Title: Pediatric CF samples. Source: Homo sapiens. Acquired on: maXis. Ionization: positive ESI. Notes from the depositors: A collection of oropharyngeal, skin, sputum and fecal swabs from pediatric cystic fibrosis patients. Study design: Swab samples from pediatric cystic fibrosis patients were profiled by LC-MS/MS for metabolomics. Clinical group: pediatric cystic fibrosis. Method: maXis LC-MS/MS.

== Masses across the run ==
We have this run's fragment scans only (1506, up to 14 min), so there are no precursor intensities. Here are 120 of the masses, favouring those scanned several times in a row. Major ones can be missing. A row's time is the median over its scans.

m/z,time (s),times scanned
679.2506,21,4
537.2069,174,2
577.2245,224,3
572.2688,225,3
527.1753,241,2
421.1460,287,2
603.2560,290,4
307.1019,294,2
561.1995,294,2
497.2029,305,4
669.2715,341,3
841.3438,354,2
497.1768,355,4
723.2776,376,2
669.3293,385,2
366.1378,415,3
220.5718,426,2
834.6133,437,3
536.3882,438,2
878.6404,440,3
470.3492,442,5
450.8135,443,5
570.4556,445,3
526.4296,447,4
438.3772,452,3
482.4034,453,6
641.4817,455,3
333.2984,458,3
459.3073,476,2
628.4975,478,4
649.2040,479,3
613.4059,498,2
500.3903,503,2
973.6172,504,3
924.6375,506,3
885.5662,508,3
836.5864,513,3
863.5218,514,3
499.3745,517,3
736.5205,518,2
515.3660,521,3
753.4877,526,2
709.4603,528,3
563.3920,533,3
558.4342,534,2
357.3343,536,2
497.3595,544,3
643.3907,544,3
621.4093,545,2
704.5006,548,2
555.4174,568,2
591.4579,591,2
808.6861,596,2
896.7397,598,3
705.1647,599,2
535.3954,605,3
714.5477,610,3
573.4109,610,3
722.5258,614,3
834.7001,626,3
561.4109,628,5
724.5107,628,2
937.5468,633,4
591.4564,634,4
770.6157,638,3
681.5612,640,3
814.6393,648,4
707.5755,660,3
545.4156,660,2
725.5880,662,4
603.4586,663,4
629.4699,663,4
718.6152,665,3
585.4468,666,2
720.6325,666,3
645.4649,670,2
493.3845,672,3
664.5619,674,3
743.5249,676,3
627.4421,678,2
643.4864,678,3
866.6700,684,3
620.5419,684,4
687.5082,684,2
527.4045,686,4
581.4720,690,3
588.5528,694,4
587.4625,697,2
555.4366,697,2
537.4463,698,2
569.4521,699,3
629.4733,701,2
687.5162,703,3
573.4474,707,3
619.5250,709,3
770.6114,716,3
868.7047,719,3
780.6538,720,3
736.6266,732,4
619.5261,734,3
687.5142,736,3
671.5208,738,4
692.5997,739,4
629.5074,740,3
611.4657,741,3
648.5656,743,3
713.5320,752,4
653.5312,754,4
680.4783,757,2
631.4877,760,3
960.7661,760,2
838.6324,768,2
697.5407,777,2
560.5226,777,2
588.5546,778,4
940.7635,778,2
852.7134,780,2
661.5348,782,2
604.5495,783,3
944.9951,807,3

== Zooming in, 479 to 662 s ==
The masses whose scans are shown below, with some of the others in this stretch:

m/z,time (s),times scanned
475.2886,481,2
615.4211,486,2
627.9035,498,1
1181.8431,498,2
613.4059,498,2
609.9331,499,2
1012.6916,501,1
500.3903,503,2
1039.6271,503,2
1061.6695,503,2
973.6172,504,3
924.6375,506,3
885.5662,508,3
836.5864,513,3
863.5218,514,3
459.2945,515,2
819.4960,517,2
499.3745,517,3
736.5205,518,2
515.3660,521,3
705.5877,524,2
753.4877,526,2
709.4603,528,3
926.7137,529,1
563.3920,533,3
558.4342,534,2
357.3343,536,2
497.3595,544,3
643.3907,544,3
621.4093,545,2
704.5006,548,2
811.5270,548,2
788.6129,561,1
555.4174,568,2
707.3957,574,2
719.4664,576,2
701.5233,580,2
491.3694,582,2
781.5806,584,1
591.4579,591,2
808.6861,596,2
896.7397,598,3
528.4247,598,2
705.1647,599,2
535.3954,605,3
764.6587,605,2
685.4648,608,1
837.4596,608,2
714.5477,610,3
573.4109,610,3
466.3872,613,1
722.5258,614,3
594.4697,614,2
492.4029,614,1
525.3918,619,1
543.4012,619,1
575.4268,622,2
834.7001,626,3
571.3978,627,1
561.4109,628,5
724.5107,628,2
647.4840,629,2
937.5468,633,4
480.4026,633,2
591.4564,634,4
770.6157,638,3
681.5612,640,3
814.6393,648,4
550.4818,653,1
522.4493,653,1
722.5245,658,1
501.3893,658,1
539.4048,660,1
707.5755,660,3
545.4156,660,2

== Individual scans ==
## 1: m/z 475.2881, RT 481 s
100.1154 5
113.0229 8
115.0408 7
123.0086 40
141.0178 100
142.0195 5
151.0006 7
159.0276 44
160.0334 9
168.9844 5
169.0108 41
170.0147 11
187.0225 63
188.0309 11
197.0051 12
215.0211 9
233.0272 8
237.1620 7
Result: Fragment formulas: 187.0225 C7H7O6+, 159.0276 C6H7O5+, 141.0178 C6H5O4+, 113.0229 C5H5O3+. Likely formula C24H42O9 ([M+H]+, ion C24H43O9+). Confidence 0.92. Likely class: Carboxylic acids and derivatives.
Structure candidates for C24H42O9 [M+H]+, most likely first:
  CCCCOC(=O)CC(C(=O)OCCCC)C(C(=O)OCCCC)C(O)C(=O)OCCCC (in silico), p=0.12
  other, p=0.88

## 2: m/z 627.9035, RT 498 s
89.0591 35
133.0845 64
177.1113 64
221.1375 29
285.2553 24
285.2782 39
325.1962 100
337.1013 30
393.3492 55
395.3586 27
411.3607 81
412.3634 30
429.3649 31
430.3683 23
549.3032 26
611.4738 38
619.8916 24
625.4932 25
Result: Fragments with one fitting formula: 89.0591 C4H9O2+.

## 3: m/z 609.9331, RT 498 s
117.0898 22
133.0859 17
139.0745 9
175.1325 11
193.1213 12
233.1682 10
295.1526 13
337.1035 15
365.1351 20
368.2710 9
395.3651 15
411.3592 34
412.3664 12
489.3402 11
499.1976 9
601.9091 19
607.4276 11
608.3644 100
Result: Fragments with one fitting formula: 133.0859 C6H13O3+.

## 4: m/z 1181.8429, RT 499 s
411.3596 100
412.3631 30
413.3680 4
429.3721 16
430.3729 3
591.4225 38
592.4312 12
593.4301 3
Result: Assigned ions: 429.3721 C29H49O2+, 411.3596 C29H47O+. Composition C70H117O14+; not identified further. Confidence 0.92.

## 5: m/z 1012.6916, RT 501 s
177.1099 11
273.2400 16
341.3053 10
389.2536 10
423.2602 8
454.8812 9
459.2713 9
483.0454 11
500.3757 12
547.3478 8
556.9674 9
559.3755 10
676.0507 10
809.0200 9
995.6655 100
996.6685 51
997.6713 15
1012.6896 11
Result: Losses from the precursor: NH3 to 995.6655.

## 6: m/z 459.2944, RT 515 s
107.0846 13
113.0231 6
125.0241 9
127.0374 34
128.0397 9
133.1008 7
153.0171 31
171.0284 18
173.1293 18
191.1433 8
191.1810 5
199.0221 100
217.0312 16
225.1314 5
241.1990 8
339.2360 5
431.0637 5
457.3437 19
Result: Composition C24H43O8+; not identified further. Confidence 0.91. Likely class: Carboxylic acids and derivatives.
Structure candidates for C24H42O8 [M+H]+, most likely first:
  tetrabutyl butane-1,2,2,4-tetracarboxylate, CCCCOC(=O)CCC(CC(=O)OCCCC)(C(=O)OCCCC)C(=O)OCCCC, p=0.12
  tetratert-butyl butane-1,2,3,4-tetracarboxylate, CC(C)(C)OC(=O)CC(C(=O)OC(C)(C)C)C(CC(=O)OC(C)(C)C)C(=O)OC(C)(C)C, p=0.09
  tetratert-butyl butane-1,1,4,4-tetracarboxylate, CC(C)(C)OC(=O)C(CCC(C(=O)OC(C)(C)C)C(=O)OC(C)(C)C)C(=O)OC(C)(C)C, p=0.07
  tetrakis(2-methylpropyl) butane-1,2,3,4-tetracarboxylate, CC(C)COC(=O)CC(C(=O)OCC(C)C)C(CC(=O)OCC(C)C)C(=O)OCC(C)C, p=0.05
  tetrabutyl butane-1,2,3,4-tetracarboxylate, CCCCOC(=O)CC(C(=O)OCCCC)C(CC(=O)OCCCC)C(=O)OCCCC, p=0.03
  other, p=0.64

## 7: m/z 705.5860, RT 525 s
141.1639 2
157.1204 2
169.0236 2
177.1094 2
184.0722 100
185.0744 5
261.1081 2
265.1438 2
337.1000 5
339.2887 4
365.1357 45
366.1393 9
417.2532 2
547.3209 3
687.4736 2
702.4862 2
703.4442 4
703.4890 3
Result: SM 34:0;O2, C39H81N2O6P, [M+H]+; sphingomyelin by its class-specific fragments.

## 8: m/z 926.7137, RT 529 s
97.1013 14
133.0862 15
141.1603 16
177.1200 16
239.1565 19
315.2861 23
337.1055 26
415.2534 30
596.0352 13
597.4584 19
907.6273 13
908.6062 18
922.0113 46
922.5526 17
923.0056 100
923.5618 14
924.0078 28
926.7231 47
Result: Fragments with one fitting formula: 133.0862 C6H13O3+, 97.1013 C7H13+.

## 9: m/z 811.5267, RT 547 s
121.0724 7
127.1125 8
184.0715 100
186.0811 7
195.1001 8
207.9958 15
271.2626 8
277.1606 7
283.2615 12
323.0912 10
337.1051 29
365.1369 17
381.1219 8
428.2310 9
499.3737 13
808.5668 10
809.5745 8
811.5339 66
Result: Unknown.

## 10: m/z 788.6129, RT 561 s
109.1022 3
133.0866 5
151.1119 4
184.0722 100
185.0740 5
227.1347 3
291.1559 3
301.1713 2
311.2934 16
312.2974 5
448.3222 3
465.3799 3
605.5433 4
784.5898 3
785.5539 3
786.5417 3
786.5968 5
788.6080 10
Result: Lipid: PC 36:1 (C44H86NO8P, [M+H]+).

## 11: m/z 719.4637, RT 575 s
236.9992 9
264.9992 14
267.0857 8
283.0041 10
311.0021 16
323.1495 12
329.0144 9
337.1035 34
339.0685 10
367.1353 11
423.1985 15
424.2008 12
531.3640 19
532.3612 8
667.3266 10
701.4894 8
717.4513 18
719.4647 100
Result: Unassigned.

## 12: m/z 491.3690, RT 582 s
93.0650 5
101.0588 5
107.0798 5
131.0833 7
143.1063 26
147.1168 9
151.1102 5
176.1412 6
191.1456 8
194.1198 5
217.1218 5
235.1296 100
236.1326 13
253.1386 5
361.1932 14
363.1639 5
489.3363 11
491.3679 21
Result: Assigned product ions: 235.1296 C12H20NaO3+, 147.1168 C11H15+, 143.1063 C8H15O2+, 101.0588 C5H9O2+. Tentative composition C28H52NaO5+. Confidence 0.58.

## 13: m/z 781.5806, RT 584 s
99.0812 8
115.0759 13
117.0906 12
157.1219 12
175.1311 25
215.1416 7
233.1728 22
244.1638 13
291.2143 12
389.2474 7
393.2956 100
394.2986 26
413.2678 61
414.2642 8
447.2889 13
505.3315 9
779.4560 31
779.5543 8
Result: Fragments with one fitting formula: 157.1219 C9H17O2+, 117.0906 C6H13O2+.

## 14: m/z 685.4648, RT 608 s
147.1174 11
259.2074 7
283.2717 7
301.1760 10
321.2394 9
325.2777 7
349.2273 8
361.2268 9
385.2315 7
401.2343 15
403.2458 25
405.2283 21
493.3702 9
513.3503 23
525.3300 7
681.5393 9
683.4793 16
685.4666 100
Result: Not annotated.

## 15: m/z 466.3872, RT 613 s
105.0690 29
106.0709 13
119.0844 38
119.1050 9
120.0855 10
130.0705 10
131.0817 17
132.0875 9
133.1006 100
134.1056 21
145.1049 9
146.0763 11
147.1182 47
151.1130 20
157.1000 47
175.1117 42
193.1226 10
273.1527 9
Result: Composition C28H52NO4+; not identified further. Confidence 0.94.

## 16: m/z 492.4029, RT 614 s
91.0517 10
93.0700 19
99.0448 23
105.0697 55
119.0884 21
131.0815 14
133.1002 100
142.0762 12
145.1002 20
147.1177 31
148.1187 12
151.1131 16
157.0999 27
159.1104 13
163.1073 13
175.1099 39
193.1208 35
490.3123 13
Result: Tentative composition C30H54NO4+. Confidence 0.88.

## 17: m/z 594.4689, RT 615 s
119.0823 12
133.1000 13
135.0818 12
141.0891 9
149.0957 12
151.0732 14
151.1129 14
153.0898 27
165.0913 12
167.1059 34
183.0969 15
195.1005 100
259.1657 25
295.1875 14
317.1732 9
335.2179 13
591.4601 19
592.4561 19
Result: Tentative composition C35H64NO6+. A better scan would help confirm this. Confidence 0.78.

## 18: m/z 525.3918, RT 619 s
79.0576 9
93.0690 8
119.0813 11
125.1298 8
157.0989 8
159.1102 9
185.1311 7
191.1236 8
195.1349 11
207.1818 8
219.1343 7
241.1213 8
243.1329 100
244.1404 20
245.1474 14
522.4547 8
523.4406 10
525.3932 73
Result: Fragments with one fitting formula: 119.0813 C4H11N2O2+, 93.0690 C7H9+.

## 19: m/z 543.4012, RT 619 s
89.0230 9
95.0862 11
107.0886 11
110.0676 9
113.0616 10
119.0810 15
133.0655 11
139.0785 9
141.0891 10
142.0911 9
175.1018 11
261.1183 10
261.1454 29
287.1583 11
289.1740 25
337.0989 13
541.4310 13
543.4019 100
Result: Fragments with one fitting formula: 119.0810 C4H11N2O2+, 89.0230 C3H5O3+.

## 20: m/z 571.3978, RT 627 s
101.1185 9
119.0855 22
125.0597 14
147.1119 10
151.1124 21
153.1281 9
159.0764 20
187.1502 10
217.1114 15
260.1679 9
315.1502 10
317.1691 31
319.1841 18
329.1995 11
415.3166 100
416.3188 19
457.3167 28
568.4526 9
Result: Tentative composition C33H56NaO6+. A better scan would help confirm this.

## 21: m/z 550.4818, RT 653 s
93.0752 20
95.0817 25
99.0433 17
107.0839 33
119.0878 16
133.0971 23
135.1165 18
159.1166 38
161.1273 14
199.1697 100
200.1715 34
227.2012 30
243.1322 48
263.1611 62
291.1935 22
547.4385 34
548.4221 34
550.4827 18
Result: Fragments with one fitting formula: 159.1166 C12H15+, 135.1165 C10H15+, 133.0971 C5H13N2O2+.

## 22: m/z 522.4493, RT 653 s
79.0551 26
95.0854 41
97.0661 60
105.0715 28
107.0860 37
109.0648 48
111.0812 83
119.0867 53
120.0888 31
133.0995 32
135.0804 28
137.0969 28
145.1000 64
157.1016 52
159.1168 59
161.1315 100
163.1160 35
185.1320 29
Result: Fragments with one fitting formula: 161.1315 C12H17+, 159.1168 C12H15+, 145.1000 C11H13+, 109.0648 C7H9O+, 95.0854 C7H11+.

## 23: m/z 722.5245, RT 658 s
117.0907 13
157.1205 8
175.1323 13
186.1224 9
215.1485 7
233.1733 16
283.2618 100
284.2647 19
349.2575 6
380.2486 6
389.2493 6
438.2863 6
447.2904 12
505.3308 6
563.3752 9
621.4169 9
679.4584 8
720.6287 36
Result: Fragments with one fitting formula: 117.0907 C6H13O2+.

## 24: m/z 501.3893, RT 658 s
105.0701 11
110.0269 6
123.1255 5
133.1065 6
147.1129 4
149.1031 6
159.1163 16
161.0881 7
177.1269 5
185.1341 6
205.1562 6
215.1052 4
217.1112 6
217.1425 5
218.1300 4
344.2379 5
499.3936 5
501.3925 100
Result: Fragments with one fitting formula: 159.1163 C12H15+, 105.0701 C8H9+.

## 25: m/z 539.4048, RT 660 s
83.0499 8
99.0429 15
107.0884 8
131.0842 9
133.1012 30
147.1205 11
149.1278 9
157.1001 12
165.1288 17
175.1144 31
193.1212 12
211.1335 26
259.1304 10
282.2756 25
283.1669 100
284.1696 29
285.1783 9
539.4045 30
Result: Fragments with one fitting formula: 157.1001 C12H13+, 149.1278 C6H17N2O2+, 133.1012 C10H13+.

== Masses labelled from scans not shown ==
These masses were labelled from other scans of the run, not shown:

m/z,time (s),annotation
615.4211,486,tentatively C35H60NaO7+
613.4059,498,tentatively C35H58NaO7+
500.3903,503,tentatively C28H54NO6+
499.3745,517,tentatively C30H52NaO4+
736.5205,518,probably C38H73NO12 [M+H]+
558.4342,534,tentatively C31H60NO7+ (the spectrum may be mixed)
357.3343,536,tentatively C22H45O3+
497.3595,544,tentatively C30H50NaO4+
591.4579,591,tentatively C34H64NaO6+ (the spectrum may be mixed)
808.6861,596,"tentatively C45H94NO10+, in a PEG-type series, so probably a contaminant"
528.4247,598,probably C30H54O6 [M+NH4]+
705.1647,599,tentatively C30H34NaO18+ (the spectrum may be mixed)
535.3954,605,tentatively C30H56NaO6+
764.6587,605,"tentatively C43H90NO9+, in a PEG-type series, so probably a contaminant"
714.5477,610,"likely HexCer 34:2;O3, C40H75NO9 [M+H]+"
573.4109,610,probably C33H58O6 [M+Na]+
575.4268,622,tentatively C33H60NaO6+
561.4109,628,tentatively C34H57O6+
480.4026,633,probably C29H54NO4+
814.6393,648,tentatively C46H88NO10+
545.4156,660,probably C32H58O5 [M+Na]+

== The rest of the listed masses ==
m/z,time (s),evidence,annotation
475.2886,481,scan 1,probably C24H42O9 [M+H]+
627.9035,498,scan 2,unknown
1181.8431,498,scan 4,C70H117O14+
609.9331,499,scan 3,unknown
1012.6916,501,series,"likely an ethoxylated polymer, in a series 44.026 Da apart in neutral mass"
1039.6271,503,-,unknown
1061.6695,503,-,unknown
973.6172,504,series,"likely an ethoxylated polymer, in a series 44.026 Da apart in neutral mass"
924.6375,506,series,"likely an ethoxylated polymer, in a series 44.026 Da apart in neutral mass"
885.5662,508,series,"likely an ethoxylated polymer, in a series 44.026 Da apart in neutral mass"
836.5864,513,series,"likely an ethoxylated polymer, in a series 44.026 Da apart in neutral mass"
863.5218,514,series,"likely an ethoxylated polymer, in a series 44.026 Da apart in neutral mass"
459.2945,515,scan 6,C24H43O8+
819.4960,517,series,"likely an ethoxylated polymer, in a series 44.026 Da apart in neutral mass"
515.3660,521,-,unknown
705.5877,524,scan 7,"SM 34:0;O2, C39H81N2O6P [M+H]+"
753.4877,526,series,"likely an ethoxylated polymer, in a series 44.026 Da apart in neutral mass"
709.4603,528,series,"likely an ethoxylated polymer, in a series 44.026 Da apart in neutral mass"
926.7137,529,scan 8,unknown
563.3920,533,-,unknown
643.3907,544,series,"likely an ethoxylated polymer, in a series 44.026 Da apart in neutral mass"
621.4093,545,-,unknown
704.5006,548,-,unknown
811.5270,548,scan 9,unknown
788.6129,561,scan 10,"PC 36:1, C44H86NO8P [M+H]+"
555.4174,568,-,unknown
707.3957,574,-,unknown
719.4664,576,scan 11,unknown
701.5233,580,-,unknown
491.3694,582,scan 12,tentatively C28H52NaO5+
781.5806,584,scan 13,unknown
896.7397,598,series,"likely an ethoxylated polymer, in a series 44.026 Da apart in neutral mass"
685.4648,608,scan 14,unknown
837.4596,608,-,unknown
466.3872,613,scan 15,C28H52NO4+
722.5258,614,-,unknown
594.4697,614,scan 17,tentatively C35H64NO6+
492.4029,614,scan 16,tentatively C30H54NO4+
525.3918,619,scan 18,unknown
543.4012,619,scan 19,unknown
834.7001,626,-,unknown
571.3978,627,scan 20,tentatively C33H56NaO6+
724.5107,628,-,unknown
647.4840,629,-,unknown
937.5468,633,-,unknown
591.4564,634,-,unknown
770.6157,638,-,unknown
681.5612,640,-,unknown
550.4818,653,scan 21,unknown
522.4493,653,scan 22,unknown
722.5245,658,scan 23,unknown
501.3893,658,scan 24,unknown
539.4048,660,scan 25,unknown
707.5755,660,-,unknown